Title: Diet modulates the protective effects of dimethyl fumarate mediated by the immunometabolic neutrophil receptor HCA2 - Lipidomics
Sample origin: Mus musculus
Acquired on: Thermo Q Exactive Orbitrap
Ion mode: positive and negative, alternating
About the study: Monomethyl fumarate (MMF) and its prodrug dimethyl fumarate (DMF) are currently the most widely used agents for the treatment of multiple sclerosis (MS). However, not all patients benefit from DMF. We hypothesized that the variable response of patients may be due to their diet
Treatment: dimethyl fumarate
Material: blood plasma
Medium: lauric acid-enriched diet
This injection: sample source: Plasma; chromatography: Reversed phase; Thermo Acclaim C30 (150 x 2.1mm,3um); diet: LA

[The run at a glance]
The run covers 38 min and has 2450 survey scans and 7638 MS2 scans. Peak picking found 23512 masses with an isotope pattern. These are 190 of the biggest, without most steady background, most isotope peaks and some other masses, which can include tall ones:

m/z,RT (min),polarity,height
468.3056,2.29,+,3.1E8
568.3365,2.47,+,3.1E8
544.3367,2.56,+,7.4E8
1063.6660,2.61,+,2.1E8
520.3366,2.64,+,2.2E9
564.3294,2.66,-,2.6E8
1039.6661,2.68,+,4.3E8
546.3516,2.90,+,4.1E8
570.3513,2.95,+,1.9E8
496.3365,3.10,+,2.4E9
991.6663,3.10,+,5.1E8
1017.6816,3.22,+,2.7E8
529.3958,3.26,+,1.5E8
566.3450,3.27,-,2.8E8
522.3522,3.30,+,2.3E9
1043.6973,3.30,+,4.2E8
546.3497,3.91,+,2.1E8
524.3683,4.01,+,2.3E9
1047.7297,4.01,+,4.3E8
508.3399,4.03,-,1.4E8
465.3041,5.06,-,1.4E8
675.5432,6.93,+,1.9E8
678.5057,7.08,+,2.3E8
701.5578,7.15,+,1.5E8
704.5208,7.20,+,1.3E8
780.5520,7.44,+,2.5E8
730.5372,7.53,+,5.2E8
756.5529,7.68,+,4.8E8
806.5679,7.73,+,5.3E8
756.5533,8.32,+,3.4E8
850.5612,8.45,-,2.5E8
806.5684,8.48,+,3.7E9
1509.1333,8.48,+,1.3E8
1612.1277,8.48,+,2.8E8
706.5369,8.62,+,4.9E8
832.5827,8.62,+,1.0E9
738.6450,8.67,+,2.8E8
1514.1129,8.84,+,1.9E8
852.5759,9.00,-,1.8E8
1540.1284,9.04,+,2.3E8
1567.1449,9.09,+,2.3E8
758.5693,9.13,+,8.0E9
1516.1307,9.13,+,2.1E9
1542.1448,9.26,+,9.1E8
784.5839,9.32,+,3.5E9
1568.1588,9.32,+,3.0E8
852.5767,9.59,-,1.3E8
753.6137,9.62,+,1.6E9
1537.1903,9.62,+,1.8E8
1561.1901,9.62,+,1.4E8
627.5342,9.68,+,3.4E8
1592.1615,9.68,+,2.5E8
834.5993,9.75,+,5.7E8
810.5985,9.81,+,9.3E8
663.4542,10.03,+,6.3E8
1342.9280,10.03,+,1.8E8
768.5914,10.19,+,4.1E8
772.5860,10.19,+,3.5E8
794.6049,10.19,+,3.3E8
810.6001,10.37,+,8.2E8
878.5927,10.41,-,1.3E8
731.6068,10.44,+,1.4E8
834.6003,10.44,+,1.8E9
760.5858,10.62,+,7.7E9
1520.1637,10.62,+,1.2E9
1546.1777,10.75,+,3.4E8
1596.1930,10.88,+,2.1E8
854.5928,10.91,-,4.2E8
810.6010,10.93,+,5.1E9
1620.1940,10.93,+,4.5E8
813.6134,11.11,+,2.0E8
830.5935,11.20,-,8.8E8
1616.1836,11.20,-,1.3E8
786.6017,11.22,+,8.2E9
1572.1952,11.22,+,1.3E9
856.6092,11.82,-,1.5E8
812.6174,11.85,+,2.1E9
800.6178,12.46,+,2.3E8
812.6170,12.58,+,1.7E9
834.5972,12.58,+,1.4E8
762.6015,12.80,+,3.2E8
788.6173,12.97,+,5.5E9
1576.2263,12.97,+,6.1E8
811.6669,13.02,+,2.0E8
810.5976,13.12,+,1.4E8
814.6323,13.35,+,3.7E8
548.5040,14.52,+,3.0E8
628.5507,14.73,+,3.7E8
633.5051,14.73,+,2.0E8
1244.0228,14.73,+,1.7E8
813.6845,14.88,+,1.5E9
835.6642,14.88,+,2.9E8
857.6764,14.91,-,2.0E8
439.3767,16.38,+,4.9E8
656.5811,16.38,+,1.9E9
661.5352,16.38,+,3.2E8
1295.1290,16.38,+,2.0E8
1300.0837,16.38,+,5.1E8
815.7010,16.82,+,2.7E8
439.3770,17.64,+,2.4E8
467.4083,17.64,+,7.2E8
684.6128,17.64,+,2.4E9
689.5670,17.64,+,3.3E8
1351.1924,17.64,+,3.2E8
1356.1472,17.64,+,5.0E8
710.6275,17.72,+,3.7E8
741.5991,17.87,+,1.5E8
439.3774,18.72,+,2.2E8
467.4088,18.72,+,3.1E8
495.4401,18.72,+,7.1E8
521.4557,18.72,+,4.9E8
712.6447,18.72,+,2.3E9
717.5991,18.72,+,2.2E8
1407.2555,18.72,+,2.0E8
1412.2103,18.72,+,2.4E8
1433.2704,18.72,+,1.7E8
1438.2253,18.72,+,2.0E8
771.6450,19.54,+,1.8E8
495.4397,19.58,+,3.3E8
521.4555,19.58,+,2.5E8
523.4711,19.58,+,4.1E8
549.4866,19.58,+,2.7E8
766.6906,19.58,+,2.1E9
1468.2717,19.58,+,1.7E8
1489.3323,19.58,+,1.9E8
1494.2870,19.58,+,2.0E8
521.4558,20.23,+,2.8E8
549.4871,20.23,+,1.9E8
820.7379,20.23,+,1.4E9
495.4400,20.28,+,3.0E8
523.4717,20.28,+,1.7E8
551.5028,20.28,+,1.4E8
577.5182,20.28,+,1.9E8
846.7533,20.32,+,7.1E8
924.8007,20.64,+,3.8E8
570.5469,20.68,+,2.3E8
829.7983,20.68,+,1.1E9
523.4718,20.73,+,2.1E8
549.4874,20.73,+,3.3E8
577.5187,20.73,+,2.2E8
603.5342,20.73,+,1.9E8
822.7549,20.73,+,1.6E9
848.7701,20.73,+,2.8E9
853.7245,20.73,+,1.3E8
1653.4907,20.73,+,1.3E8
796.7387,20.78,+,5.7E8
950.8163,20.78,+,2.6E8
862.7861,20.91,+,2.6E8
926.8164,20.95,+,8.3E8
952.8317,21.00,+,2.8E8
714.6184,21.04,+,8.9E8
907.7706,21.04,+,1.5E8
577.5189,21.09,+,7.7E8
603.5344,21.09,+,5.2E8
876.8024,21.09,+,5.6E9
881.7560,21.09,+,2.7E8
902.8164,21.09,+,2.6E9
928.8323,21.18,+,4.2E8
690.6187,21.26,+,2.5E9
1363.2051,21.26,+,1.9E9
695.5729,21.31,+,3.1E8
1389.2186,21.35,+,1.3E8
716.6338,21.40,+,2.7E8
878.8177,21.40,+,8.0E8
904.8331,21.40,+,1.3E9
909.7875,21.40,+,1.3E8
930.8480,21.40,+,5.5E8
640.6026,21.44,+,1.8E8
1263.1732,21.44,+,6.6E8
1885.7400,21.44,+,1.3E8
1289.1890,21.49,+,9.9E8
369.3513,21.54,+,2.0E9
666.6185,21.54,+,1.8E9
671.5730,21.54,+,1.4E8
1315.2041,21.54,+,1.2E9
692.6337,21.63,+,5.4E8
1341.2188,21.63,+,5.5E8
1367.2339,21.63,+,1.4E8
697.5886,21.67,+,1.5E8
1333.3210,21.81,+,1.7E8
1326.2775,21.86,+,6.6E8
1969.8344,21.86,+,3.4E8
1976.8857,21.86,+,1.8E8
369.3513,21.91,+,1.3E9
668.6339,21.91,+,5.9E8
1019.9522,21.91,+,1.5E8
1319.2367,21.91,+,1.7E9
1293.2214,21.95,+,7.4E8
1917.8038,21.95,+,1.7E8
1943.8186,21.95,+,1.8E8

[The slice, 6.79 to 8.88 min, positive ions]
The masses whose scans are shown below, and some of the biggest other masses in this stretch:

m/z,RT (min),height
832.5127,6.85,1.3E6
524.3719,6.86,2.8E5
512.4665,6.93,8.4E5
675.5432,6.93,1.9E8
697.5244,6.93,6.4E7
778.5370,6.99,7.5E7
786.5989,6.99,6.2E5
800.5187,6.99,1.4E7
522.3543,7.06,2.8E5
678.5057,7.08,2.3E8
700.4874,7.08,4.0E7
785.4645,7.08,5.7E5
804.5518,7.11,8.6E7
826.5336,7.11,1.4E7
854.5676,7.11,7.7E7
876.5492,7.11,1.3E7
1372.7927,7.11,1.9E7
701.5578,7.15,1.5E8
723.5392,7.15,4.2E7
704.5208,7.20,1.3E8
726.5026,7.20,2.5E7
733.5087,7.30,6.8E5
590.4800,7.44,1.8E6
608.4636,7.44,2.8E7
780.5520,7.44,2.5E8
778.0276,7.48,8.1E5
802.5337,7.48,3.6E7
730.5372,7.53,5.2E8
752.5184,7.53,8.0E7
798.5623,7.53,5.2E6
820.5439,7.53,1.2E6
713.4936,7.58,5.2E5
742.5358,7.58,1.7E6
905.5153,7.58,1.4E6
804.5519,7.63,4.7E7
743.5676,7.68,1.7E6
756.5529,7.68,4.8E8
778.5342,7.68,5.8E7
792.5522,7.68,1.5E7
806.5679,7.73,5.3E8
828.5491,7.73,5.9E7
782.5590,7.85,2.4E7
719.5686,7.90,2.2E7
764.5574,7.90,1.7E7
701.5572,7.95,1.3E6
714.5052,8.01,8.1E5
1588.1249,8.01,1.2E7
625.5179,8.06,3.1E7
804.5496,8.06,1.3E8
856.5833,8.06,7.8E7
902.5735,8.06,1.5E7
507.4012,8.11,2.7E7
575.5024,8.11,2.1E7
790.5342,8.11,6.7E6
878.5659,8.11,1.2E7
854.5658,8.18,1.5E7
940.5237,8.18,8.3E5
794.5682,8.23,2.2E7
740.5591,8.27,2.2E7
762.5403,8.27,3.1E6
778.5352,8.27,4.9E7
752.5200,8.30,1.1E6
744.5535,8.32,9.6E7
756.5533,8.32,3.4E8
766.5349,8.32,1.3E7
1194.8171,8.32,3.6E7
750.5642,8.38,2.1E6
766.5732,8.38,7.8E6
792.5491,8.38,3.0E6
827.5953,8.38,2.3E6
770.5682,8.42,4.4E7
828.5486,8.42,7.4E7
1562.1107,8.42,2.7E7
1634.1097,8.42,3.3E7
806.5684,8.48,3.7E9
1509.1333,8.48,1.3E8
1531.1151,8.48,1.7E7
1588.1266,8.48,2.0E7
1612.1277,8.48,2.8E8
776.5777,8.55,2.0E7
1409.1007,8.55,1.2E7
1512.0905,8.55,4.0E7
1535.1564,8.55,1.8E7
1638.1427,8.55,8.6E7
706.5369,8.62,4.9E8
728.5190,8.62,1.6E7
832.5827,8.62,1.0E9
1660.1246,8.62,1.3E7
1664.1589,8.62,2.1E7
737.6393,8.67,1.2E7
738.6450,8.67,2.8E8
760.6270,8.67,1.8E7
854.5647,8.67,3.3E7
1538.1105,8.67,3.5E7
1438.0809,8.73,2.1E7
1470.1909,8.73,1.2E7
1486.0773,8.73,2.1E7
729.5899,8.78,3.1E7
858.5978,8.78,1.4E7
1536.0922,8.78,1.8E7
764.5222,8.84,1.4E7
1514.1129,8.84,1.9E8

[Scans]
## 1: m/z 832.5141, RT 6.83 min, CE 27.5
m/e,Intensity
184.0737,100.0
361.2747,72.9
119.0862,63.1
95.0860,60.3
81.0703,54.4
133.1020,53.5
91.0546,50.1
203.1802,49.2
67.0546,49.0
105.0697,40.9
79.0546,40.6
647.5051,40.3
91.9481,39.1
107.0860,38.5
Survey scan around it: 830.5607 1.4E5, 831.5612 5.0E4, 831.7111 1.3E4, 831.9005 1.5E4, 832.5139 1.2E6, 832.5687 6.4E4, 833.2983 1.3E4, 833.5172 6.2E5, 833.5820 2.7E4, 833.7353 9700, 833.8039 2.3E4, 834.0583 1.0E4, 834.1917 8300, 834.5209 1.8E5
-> Lipid: PS 40:8 (C46H74NO10P, [M+H]+). Sum composition; the individual chains are not resolved.
Peak assignments:
67.0546 = C5H7+
79.0546 = C6H7+
81.0703 = C6H9+
91.0546 = C7H7+
95.0860 = C7H11+
105.0697 = C8H9+
107.0860 = C8H11+
119.0862 = C9H11+
133.1020 = C10H13+
203.1802 = C15H23+
361.2747 = C23H37O3+

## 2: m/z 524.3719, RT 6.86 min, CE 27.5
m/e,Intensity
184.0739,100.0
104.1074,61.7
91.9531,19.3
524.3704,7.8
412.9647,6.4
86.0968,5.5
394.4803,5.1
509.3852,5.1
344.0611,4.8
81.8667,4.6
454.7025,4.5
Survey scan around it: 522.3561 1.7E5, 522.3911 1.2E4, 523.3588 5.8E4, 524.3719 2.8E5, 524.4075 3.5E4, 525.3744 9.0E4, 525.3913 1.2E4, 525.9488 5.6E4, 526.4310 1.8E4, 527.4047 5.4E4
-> Lipid: LPC 18:0 (C26H54NO7P, [M+H]+).
Peak assignments:
86.0968 = C5H12N+
104.1074 = C5H14NO+
184.0739 = C5H15NO4P+
524.3704 = C26H55NO7P+ (precursor)

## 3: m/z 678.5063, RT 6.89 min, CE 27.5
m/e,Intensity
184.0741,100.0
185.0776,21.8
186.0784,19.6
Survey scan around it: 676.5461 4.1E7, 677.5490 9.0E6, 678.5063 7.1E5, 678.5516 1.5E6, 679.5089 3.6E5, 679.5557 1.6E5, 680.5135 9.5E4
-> [M+H]+ of PC 28:0, C36H72NO8P; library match, given at the level the spectrum supports.
Peak assignments:
184.0741 = C5H15NO4P+

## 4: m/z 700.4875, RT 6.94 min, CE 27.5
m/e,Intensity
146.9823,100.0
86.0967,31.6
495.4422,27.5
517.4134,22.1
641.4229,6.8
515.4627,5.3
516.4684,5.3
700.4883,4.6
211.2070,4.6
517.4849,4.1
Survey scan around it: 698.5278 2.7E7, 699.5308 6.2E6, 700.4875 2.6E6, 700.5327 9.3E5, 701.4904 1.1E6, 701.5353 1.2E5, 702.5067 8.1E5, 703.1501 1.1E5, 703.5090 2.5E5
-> Elutes with scan 3, and together they fit one molecule, C36H72NO8P, as [M+H]+ there and [M+Na]+ here. [M+Na]+ of PC 28:0, C36H72NO8P. (p = 0.90).
Peak assignments:
86.0967 = C5H12N+
146.9823 = C2H5NaO4P+
211.2070 = C14H27O+
515.4627 = C31H64O3P+ (C5H8NNaO5 lost)
641.4229 = C33H63NaO8P+ (C3H9N lost)
700.4883 = C36H72NNaO8P+ (precursor)

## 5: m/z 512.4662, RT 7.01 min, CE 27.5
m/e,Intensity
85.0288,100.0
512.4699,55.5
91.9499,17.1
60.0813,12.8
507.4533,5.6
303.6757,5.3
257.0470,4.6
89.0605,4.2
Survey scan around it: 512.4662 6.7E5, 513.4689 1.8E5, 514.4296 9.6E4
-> Ion formula C31H62NO4+; adduct and structure open. (p = 1.00). Likely class: Fatty Acyls.
Peak assignments:
60.0813 = C3H10N+
85.0288 = C4H5O2+
512.4699 = C31H62NO4+ (precursor)

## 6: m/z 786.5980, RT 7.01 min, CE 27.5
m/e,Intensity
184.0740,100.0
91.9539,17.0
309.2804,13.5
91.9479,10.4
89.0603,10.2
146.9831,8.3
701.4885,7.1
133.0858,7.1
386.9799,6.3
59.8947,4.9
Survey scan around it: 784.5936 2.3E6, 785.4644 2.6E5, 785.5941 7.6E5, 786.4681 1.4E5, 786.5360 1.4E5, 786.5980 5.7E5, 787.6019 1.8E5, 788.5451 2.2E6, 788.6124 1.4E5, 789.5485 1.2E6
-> Best ion formula, uncertain: C44H85NO8P+. (p = 0.80). Likely class: Glycerophospholipids.
Peak assignments:
184.0740 = C5H15NO4P+
309.2804 = C20H37O2+

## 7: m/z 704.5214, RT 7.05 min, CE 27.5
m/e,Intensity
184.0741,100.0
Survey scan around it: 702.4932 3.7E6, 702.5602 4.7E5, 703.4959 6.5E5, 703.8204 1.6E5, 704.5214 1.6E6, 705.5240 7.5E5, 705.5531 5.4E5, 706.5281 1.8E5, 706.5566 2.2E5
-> Likely formula C38H74NO8P ([M+H]+, ion C38H75NO8P+). (p = 0.91). Likely class: Glycerophospholipids.
Peak assignments:
184.0741 = C5H15NO4P+

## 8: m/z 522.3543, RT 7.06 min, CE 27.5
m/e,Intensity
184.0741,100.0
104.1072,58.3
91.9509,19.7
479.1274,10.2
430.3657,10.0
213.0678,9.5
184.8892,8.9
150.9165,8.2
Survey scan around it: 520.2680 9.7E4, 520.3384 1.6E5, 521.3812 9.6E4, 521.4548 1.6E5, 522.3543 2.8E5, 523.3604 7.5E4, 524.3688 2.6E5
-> lysophosphatidylcholine; LPC 18:1; C26H52NO7P; [M+H]+.
Peak assignments:
104.1072 = C5H14NO+
184.0741 = C5H15NO4P+
213.0678 = C10H14O3P+

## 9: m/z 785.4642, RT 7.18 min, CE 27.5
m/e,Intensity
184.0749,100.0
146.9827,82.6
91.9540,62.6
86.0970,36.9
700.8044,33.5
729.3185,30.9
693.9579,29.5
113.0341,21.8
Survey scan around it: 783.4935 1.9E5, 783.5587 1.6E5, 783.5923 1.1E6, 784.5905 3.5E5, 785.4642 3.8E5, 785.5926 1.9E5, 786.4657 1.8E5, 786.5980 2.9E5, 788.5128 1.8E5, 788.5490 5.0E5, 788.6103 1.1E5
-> Low-mass fragments fit 113.0341 C4H5N2O2+, 86.0970 C5H12N+. No formula scored well. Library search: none.

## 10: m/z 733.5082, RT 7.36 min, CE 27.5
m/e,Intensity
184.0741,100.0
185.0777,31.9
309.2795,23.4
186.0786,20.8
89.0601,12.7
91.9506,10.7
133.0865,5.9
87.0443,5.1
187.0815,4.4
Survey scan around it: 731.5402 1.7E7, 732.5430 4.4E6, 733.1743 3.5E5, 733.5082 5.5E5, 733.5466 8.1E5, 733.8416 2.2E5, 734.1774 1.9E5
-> Low-mass fragments fit 89.0601 C4H9O2+, 87.0443 C4H7O2+. No formula scored well. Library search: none. The spectrum may be mixed.

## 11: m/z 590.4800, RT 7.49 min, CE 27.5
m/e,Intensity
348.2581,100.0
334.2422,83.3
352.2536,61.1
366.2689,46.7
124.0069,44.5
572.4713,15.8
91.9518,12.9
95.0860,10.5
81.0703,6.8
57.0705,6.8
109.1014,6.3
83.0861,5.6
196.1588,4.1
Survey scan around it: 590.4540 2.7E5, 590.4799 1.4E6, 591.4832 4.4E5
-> Level 3: C33H67NO5S | [M+H]+ | CCCCCCCCCCCCCCCC(O)C(CS(=O)(=O)O)NC(=O)CCCCCCCCCCCCCC or isomer Chain isomers are possible.
Peak assignments:
81.0703 = C6H9+
95.0860 = C7H11+
109.1014 = C8H13+
124.0069 = C2H6NO3S+
334.2422 = C17H36NO3S+
348.2581 = C18H38NO3S+
352.2536 = C17H38NO4S+
366.2689 = C18H40NO4S+
572.4713 = C33H66NO4S+ (H2O lost)

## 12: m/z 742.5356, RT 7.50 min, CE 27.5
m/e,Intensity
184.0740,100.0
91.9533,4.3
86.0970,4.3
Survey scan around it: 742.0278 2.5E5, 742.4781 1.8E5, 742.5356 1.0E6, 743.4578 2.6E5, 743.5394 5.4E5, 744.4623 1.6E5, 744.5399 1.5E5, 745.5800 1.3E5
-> Best ion formula, uncertain: C41H77NO8P+. (p = 0.83).
Peak assignments:
86.0970 = C5H12N+
184.0740 = C5H15NO4P+

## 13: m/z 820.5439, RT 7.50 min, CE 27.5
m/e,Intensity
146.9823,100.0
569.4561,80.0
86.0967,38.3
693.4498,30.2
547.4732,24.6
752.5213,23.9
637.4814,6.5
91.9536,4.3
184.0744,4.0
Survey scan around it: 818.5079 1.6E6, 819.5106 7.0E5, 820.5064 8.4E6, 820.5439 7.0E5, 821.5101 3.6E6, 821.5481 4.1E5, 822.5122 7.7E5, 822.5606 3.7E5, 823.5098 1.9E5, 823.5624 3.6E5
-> Best ion formula, uncertain: C44H80NNaO9P+. This ion alone may not settle the call. (p = 0.50) The spectrum may be mixed.
Peak assignments:
86.0967 = C5H12N+
146.9823 = C2H5NaO4P+

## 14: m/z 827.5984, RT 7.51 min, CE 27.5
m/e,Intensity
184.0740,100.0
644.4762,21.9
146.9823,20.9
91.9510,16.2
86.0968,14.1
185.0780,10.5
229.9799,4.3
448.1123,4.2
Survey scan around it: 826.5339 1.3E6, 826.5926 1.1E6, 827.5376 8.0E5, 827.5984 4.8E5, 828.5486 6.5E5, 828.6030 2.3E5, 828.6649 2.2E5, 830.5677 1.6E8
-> Probably PC 38:4;O, C46H84NO9P, as [M+H]+. The selected precursor is its M+1 isotope peak. (p = 0.72) The spectrum may be mixed.

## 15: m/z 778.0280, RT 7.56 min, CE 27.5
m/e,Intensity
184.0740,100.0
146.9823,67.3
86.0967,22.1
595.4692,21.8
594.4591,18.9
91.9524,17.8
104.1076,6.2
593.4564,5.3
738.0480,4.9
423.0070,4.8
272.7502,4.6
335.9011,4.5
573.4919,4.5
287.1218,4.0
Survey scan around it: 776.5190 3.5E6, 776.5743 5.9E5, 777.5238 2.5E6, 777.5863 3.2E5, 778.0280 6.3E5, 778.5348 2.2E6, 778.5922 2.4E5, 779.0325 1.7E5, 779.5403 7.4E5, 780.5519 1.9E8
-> Low-mass fragments fit 104.1076 C5H14NO+, 86.0967 C5H12N+. No formula scored well. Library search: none.

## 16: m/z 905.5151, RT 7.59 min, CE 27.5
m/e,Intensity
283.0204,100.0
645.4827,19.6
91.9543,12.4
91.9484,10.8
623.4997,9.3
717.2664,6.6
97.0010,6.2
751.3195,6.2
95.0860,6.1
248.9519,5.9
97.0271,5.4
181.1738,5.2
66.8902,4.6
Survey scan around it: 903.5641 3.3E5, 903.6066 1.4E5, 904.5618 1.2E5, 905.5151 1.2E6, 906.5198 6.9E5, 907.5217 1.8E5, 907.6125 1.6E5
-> [M+Na]+ of PI 38:6, C47H79O13P. (p = 0.93).
Peak assignments:
95.0860 = C7H11+
97.0271 = C3H6NaO2+

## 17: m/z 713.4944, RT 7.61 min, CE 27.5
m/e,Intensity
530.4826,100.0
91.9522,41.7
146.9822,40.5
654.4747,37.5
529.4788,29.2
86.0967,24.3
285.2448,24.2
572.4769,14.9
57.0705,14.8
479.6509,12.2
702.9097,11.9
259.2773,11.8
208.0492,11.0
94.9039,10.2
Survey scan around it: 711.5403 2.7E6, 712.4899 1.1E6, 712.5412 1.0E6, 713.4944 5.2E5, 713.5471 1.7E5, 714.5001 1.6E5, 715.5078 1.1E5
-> Precursor loses C2H8NO4P to 572.4769. Low-mass fragments fit 86.0967 C5H12N+, 57.0705 C4H9+. Possible markers: 86.0967 (leucine or isoleucine immonium). No formula scored well. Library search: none.

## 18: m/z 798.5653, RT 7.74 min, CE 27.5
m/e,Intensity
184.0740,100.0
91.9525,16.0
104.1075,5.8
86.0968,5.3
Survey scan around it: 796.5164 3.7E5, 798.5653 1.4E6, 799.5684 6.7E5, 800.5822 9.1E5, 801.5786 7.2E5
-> Probably PC 36:4;O, C44H80NO9P, as [M+H]+. (p = 0.85).
Peak assignments:
86.0968 = C5H12N+
104.1075 = C5H14NO+
184.0740 = C5H15NO4P+

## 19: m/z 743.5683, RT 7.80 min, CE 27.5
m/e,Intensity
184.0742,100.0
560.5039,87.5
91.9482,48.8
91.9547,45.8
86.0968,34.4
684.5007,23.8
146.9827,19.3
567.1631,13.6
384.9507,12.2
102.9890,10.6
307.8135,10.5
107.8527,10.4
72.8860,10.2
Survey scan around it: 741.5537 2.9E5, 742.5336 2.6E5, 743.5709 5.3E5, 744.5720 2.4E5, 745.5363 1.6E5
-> Ion formula C39H81N2NaO7P+; adduct and structure open. (p = 0.95).
Peak assignments:
86.0968 = C5H12N+
146.9827 = C2H5NaO4P+
684.5007 = C36H72NNaO7P+ (C3H9N lost)

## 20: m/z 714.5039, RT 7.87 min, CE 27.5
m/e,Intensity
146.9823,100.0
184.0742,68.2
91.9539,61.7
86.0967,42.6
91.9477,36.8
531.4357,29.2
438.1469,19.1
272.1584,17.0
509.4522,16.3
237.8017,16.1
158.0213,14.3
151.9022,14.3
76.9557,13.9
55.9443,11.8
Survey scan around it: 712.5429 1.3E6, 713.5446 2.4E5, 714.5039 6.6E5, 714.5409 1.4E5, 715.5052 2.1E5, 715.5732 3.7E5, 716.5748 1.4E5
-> [M+Na]+ of PC 29:0, C37H74NO8P. This ion alone may not settle the call. (p = 0.92).
Peak assignments:
86.0967 = C5H12N+
146.9823 = C2H5NaO4P+

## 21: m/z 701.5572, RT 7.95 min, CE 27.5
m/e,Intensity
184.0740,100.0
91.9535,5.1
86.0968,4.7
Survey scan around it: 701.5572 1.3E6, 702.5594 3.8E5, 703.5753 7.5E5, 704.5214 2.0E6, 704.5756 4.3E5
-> sphingomyelin; SM 34:2;O2; C39H77N2O6P; [M+H]+.
Peak assignments:
86.0968 = C5H12N+
184.0740 = C5H15NO4P+

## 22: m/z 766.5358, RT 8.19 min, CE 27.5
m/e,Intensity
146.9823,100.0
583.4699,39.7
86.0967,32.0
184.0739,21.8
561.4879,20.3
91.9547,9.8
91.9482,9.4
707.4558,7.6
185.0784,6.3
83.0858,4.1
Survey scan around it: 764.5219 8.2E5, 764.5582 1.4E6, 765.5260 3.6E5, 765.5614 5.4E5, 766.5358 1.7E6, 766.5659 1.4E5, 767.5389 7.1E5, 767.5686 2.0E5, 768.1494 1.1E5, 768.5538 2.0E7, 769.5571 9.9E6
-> Best ion formula, uncertain: C41H78NNaO8P+.
Peak assignments:
83.0858 = C6H11+
86.0967 = C5H12N+
146.9823 = C2H5NaO4P+

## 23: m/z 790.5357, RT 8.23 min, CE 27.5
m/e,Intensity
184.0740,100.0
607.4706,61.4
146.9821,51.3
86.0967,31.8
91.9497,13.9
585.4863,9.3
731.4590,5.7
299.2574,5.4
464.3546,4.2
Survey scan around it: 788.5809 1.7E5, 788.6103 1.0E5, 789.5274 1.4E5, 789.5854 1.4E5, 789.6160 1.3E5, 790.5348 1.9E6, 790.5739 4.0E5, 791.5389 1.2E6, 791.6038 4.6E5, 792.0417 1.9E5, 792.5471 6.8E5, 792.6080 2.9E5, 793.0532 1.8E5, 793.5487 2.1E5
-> Ion formula C43H78NNaO8P+; adduct and structure open. (p = 0.93).
Peak assignments:
86.0967 = C5H12N+
146.9821 = C2H5NaO4P+
299.2574 = C18H35O3+
731.4590 = C40H69NaO8P+ (C3H9N lost)

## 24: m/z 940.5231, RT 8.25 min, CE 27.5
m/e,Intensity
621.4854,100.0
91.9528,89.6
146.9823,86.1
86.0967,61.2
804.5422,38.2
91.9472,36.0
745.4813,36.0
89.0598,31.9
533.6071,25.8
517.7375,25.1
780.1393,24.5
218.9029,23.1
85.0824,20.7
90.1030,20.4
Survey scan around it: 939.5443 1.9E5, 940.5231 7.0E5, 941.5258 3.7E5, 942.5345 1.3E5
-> Low-mass fragments fit 90.1030 C3H12N3+, 89.0598 C4H9O2+, 86.0967 C5H12N+. Possible markers: 89.0598 (polyethylene glycol unit), 86.0967 (leucine or isoleucine immonium). No formula scored well. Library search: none.

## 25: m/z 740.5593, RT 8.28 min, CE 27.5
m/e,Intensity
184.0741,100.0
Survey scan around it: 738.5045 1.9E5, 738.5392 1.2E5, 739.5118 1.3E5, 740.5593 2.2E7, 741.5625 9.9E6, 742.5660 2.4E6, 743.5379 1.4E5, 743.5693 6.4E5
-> Ion formula C42H79NO7P+; adduct and structure open. (p = 0.96).
Peak assignments:
184.0741 = C5H15NO4P+

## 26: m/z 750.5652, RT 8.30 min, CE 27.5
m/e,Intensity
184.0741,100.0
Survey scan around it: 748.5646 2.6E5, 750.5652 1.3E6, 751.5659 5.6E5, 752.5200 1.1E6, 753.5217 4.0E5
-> Likely formula C40H80NO9P ([M+H]+, ion C40H81NO9P+). (p = 0.93). Likely class: Glycerophospholipids.
Peak assignments:
184.0741 = C5H15NO4P+

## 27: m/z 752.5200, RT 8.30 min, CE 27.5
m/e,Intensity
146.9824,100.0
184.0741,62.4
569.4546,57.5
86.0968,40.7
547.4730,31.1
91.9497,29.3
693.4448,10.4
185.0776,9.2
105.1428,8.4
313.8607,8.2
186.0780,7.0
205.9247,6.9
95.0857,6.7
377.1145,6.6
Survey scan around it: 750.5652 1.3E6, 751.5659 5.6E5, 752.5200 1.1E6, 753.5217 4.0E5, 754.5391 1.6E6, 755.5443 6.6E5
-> Likely formula C40H76NO8P ([M+Na]+, ion C40H76NNaO8P+). (p = 0.95). Likely class: Glycerophospholipids.
Peak assignments:
86.0968 = C5H12N+
95.0857 = C7H11+
146.9824 = C2H5NaO4P+
693.4448 = C37H67NaO8P+ (C3H9N lost)

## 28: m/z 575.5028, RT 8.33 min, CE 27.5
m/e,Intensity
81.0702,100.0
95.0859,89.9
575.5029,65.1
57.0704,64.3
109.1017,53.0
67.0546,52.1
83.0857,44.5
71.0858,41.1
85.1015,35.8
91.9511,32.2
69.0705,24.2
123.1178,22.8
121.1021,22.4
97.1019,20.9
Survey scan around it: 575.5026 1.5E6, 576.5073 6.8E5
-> Likely formula C37H68O5 ([M+H-H2O]+, ion C37H67O4+). (p = 0.93). Likely class: Glycerolipids.
Peak assignments:
57.0704 = C4H9+
67.0546 = C5H7+
69.0705 = C5H9+
71.0858 = C5H11+
81.0702 = C6H9+
83.0857 = C6H11+
85.1015 = C6H13+
95.0859 = C7H11+
97.1019 = C7H13+
109.1017 = C8H13+
121.1021 = C9H13+
123.1178 = C9H15+
575.5029 = C37H67O4+ (precursor)

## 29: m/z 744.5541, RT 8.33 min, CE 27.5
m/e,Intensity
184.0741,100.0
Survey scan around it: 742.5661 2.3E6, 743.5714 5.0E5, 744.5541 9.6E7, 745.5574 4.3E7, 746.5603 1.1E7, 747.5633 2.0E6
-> Likely formula C41H78NO8P ([M+H]+, ion C41H79NO8P+). (p = 1.00). Likely class: Glycerophospholipids.
Peak assignments:
184.0741 = C5H15NO4P+

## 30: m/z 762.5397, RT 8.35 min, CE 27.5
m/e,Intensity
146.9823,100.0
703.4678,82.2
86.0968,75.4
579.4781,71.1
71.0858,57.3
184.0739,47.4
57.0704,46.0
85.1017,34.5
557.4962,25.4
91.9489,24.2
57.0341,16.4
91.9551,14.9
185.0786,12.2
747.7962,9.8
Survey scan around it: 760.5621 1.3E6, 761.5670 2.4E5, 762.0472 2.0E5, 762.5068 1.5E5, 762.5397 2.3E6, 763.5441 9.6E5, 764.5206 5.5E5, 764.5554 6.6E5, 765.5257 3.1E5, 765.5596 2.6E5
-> Probably PC O-34:4, C42H78NO7P, as [M+Na]+. (p = 0.89).
Peak assignments:
57.0341 = C3H5O+
57.0704 = C4H9+
71.0858 = C5H11+
85.1017 = C6H13+
86.0968 = C5H12N+
146.9823 = C2H5NaO4P+
703.4678 = C39H69NaO7P+ (C3H9N lost)

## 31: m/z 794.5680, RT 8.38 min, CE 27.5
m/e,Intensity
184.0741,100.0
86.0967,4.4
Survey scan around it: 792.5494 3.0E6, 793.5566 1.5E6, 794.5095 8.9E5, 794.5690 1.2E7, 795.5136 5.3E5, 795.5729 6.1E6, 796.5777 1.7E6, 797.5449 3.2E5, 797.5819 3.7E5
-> Likely formula C45H80NO8P ([M+H]+, ion C45H81NO8P+). (p = 1.00). Likely class: Glycerophospholipids.
Peak assignments:
86.0967 = C5H12N+
184.0741 = C5H15NO4P+

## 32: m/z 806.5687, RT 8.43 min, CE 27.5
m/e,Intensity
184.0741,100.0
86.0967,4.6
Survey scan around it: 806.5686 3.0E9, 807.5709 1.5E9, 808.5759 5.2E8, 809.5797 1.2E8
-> [M+H]+ of PC 38:6, C46H80NO8P. (p = 0.97).
Peak assignments:
86.0967 = C5H12N+
184.0741 = C5H15NO4P+

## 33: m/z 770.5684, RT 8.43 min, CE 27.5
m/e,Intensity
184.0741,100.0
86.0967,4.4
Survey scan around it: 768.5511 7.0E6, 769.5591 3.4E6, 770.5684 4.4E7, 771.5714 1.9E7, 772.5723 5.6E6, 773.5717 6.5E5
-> Ion formula C43H81NO8P+; adduct and structure open. (p = 0.99). Likely class: Glycerophospholipids.
Peak assignments:
86.0967 = C5H12N+
184.0741 = C5H15NO4P+

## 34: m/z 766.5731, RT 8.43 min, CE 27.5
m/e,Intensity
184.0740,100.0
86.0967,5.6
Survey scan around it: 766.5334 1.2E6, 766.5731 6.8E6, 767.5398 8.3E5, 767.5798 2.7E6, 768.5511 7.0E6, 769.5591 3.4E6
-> Ion formula C44H81NO7P+; adduct and structure open. (p = 1.00). Likely class: Glycerophospholipids.
Peak assignments:
86.0967 = C5H12N+
184.0740 = C5H15NO4P+

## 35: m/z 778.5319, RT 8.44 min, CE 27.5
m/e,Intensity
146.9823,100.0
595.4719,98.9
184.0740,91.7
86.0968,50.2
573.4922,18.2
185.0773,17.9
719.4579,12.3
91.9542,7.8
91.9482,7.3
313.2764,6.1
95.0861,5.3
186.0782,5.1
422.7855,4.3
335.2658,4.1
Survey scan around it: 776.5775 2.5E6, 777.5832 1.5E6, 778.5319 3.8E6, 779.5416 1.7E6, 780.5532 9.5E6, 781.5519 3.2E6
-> Ion formula C42H78NNaO8P+; adduct and structure open. (p = 0.97). Likely class: Glycerophospholipids.
Peak assignments:
86.0968 = C5H12N+
95.0861 = C7H11+
146.9823 = C2H5NaO4P+
313.2764 = C19H37O3+

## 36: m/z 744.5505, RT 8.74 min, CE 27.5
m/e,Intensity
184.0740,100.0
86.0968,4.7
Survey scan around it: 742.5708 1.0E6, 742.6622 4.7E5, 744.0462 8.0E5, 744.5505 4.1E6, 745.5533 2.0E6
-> Likely formula C41H78NO8P ([M+H]+, ion C41H79NO8P+). (p = 1.00). Likely class: Glycerophospholipids.
Peak assignments:
86.0968 = C5H12N+
184.0740 = C5H15NO4P+

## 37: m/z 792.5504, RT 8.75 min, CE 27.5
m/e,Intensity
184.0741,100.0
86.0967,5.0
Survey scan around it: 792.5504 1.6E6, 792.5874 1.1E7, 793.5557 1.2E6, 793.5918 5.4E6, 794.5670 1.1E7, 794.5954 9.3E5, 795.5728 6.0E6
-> This mass peaks at the same time as that of scan 33, and the two masses fit one molecule, C43H80NO8P, as [M+H]+ there and [M+Na]+ here. From this scan alone: Best ion formula, uncertain: C45H79NO8P+.
Peak assignments:
86.0967 = C5H12N+
184.0741 = C5H15NO4P+

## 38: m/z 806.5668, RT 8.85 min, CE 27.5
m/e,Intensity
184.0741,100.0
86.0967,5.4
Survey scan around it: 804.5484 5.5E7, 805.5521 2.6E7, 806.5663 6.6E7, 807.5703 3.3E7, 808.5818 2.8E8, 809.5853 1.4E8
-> [M+H]+ of PC 38:6, C46H80NO8P (rule-based lipid annotation). Only the total of carbons and double bonds is known.
Peak assignments:
86.0967 = C5H12N+
184.0741 = C5H15NO4P+

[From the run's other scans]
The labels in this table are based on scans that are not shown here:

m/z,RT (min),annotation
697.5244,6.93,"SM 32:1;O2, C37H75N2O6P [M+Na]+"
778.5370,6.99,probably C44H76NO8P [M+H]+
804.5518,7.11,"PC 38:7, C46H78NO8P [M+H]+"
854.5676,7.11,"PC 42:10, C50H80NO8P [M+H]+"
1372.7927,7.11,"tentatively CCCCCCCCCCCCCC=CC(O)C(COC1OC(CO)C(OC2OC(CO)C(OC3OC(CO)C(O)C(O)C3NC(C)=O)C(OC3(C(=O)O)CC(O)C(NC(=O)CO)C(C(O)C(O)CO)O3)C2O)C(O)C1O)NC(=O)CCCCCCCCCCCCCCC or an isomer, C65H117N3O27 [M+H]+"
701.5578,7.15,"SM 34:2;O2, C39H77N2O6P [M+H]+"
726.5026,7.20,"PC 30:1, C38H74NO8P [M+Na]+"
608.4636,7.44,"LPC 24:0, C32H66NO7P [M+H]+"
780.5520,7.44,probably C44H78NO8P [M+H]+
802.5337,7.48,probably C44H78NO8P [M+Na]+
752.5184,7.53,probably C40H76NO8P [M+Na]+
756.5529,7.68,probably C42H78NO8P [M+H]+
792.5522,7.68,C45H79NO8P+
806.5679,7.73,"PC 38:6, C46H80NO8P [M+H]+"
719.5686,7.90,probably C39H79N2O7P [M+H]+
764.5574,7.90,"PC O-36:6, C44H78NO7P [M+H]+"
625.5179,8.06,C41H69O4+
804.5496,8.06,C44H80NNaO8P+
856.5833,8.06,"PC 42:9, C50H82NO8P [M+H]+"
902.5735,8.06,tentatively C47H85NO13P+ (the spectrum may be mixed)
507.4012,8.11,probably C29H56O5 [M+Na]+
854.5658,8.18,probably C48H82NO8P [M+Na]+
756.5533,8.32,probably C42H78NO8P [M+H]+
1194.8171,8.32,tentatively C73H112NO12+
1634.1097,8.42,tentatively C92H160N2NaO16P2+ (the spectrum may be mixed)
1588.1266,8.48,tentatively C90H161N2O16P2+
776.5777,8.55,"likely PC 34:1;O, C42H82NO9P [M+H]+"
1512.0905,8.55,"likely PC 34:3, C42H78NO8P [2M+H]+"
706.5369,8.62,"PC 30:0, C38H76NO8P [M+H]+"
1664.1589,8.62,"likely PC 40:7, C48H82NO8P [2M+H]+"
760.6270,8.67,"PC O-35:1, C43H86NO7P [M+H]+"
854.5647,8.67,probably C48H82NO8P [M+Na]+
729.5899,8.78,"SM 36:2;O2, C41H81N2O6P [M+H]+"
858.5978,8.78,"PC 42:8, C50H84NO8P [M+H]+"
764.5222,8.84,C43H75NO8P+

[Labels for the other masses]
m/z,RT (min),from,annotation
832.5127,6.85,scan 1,"PS 40:8, C46H74NO10P [M+H]+"
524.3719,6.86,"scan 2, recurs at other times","LPC 18:0, C26H54NO7P [M+H]+ (perhaps background, or a peak's tail)"
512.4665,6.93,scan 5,C31H62NO4+
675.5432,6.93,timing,probably [M+H]+ of the molecule that gives 697.5244 (SM 32:1;O2)
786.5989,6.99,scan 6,tentatively C44H85NO8P+
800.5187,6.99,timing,probably [M+Na]+ of the molecule that gives 778.5370 (C44H76NO8P)
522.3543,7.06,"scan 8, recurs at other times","LPC 18:1, C26H52NO7P [M+H]+ (perhaps background, or a peak's tail)"
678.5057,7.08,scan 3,"putatively PC 28:0, C36H72NO8P [M+H]+"
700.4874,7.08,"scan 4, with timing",probably [M+Na]+ of the molecule that gives 678.5057 (putatively PC 28:0)
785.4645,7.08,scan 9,unlabelled
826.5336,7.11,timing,probably [M+Na]+ of the molecule that gives 804.5518 (PC 38:7)
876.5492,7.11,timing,probably [M+Na]+ of the molecule that gives 854.5676 (PC 42:10)
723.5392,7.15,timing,probably [M+Na]+ of the molecule that gives 701.5578 (SM 34:2;O2)
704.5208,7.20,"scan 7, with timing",probably [M+H]+ of the molecule that gives 726.5026 (PC 30:1)
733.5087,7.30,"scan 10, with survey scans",probably an isotope peak of 733.1746
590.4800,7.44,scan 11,"tentatively CCCCCCCCCCCCCCCC(O)C(CS(=O)(=O)O)NC(=O)CCCCCCCCCCCCCC or an isomer, C33H67NO5S [M+H]+"
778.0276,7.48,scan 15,unlabelled
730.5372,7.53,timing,probably [M+H]+ of the molecule that gives 752.5184 (C40H76NO8P)
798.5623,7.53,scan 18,"likely PC 36:4;O, C44H80NO9P [M+H]+"
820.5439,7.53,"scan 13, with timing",probably [M+Na]+ of the molecule that gives 798.5623 (likely PC 36:4;O)
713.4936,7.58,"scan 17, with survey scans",probably an isotope peak of 712.4897
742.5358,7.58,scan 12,tentatively C41H77NO8P+
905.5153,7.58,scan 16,"PI 38:6, C47H79O13P [M+Na]+"
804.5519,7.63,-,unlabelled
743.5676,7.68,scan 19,C39H81N2NaO7P+
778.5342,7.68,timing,probably [M+Na]+ of the molecule that gives 756.5529 (C42H78NO8P)
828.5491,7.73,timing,probably [M+Na]+ of the molecule that gives 806.5679 (PC 38:6)
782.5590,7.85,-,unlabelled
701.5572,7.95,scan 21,"SM 34:2;O2, C39H77N2O6P [M+H]+"
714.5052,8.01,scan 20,"likely PC 29:0, C37H74NO8P [M+Na]+"
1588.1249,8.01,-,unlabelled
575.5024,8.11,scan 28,probably C37H68O5 [M+H-H2O]+
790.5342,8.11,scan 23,C43H78NNaO8P+
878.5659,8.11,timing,probably [M+Na]+ of the molecule that gives 856.5833 (PC 42:9)
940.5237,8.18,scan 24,unlabelled
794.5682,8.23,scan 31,probably C45H80NO8P [M+H]+
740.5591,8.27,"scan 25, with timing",probably [M+H]+ of the molecule that gives 762.5403 (likely PC O-34:4)
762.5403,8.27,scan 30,"likely PC O-34:4, C42H78NO7P [M+Na]+"
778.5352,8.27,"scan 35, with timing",probably [M+Na]+ of the molecule that gives 756.5533 (C42H78NO8P)
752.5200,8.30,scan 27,probably C40H76NO8P [M+Na]+
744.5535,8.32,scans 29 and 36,probably C41H78NO8P [M+H]+
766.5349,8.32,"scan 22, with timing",probably [M+Na]+ of the molecule that gives 744.5535 (C41H78NO8P)
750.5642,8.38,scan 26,probably C40H80NO9P [M+H]+
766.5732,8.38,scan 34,C44H81NO7P+
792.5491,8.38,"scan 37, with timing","tentatively C45H79NO8P+, though it may just be [M+Na]+ of the molecule that gives 770.5682 (C43H80NO8P)"
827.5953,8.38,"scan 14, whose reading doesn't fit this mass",unlabelled
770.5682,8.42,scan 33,"C43H81NO8P+, which with 1562.1107 fits [M+H]+ of C43H80NO8P"
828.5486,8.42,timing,probably [M+Na]+ of the molecule that gives 806.5684 (PC 38:6)
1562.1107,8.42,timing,probably [2M+Na]+ of the molecule that gives 770.5682 (C43H80NO8P)
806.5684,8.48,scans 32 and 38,"PC 38:6, C46H80NO8P [M+H]+"
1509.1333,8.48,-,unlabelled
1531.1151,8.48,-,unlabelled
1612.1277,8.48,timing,probably [2M+H]+ of the molecule that gives 806.5684 (PC 38:6)
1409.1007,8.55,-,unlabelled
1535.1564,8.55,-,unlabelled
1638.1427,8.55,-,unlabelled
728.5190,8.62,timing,probably [M+Na]+ of the molecule that gives 706.5369 (PC 30:0)
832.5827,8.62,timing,probably [M+H]+ of the molecule that gives 1664.1589 (likely PC 40:7)
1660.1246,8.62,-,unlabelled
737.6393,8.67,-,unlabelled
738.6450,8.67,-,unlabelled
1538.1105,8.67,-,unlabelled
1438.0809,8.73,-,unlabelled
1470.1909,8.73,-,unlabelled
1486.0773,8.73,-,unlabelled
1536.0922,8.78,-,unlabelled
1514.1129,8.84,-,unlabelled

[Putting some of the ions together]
- At 6.93 min, 2 masses probably come from one molecule, SM 32:1;O2 (C37H75N2O6P): 697.5244 [M+Na]+ and 675.5432 [M+H]+.
- At 6.99 min, 2 masses probably come from one molecule, C44H76NO8P: 778.5370 [M+H]+ and 800.5187 [M+Na]+.
- At 7.08 min, 2 masses probably come from one molecule, putatively PC 28:0 (C36H72NO8P): 678.5057 [M+H]+ and 700.4874 [M+Na]+.
- At 7.11 min, 2 masses probably come from one molecule, PC 38:7 (C46H78NO8P): 804.5518 [M+H]+ and 826.5336 [M+Na]+.
- At 7.11 min, 2 masses probably come from one molecule, PC 42:10 (C50H80NO8P): 854.5676 [M+H]+ and 876.5492 [M+Na]+.
- At 7.15 min, 2 masses probably come from one molecule, SM 34:2;O2 (C39H77N2O6P): 701.5578 [M+H]+ and 723.5392 [M+Na]+.
- At 7.20 min, 2 masses probably come from one molecule, PC 30:1 (C38H74NO8P): 726.5026 [M+Na]+ and 704.5208 [M+H]+.
- At 7.53 min, 2 masses probably come from one molecule, likely PC 36:4;O (C44H80NO9P): 798.5623 [M+H]+ and 820.5439 [M+Na]+.
- At 7.53 min, 2 masses probably come from one molecule, C40H76NO8P: 752.5184 [M+Na]+ and 730.5372 [M+H]+.
- At 7.68 min, 2 masses probably come from one molecule, C42H78NO8P: 756.5529 [M+H]+ and 778.5342 [M+Na]+.
- At 7.73 min, 2 masses probably come from one molecule, PC 38:6 (C46H80NO8P): 806.5679 [M+H]+ and 828.5491 [M+Na]+.
- At 8.06 min, 2 masses probably come from one molecule, PC 42:9 (C50H82NO8P): 856.5833 [M+H]+ and 878.5659 [M+Na]+.
- At 8.27 min, 2 masses probably come from one molecule, likely PC O-34:4 (C42H78NO7P): 762.5403 [M+Na]+ and 740.5591 [M+H]+.
- At 8.32 min, 2 masses probably come from one molecule, C41H78NO8P: 744.5535 [M+H]+ and 766.5349 [M+Na]+.
- At 8.32 min, 2 masses probably come from one molecule, C42H78NO8P: 756.5533 [M+H]+ and 778.5352 [M+Na]+.
- At 8.42 min, 2 masses probably come from one molecule, C43H80NO8P: 770.5682 [M+H]+ and 1562.1107 [2M+Na]+.
- At 8.48 min, 3 masses probably come from one molecule, PC 38:6 (C46H80NO8P): 806.5684 [M+H]+, 828.5486 [M+Na]+ and 1612.1277 [2M+H]+.
- At 8.62 min, 2 masses probably come from one molecule, PC 30:0 (C38H76NO8P): 706.5369 [M+H]+ and 728.5190 [M+Na]+.
- At 8.62 min, 2 masses probably come from one molecule, likely PC 40:7 (C48H82NO8P): 1664.1589 [2M+H]+ and 832.5827 [M+H]+.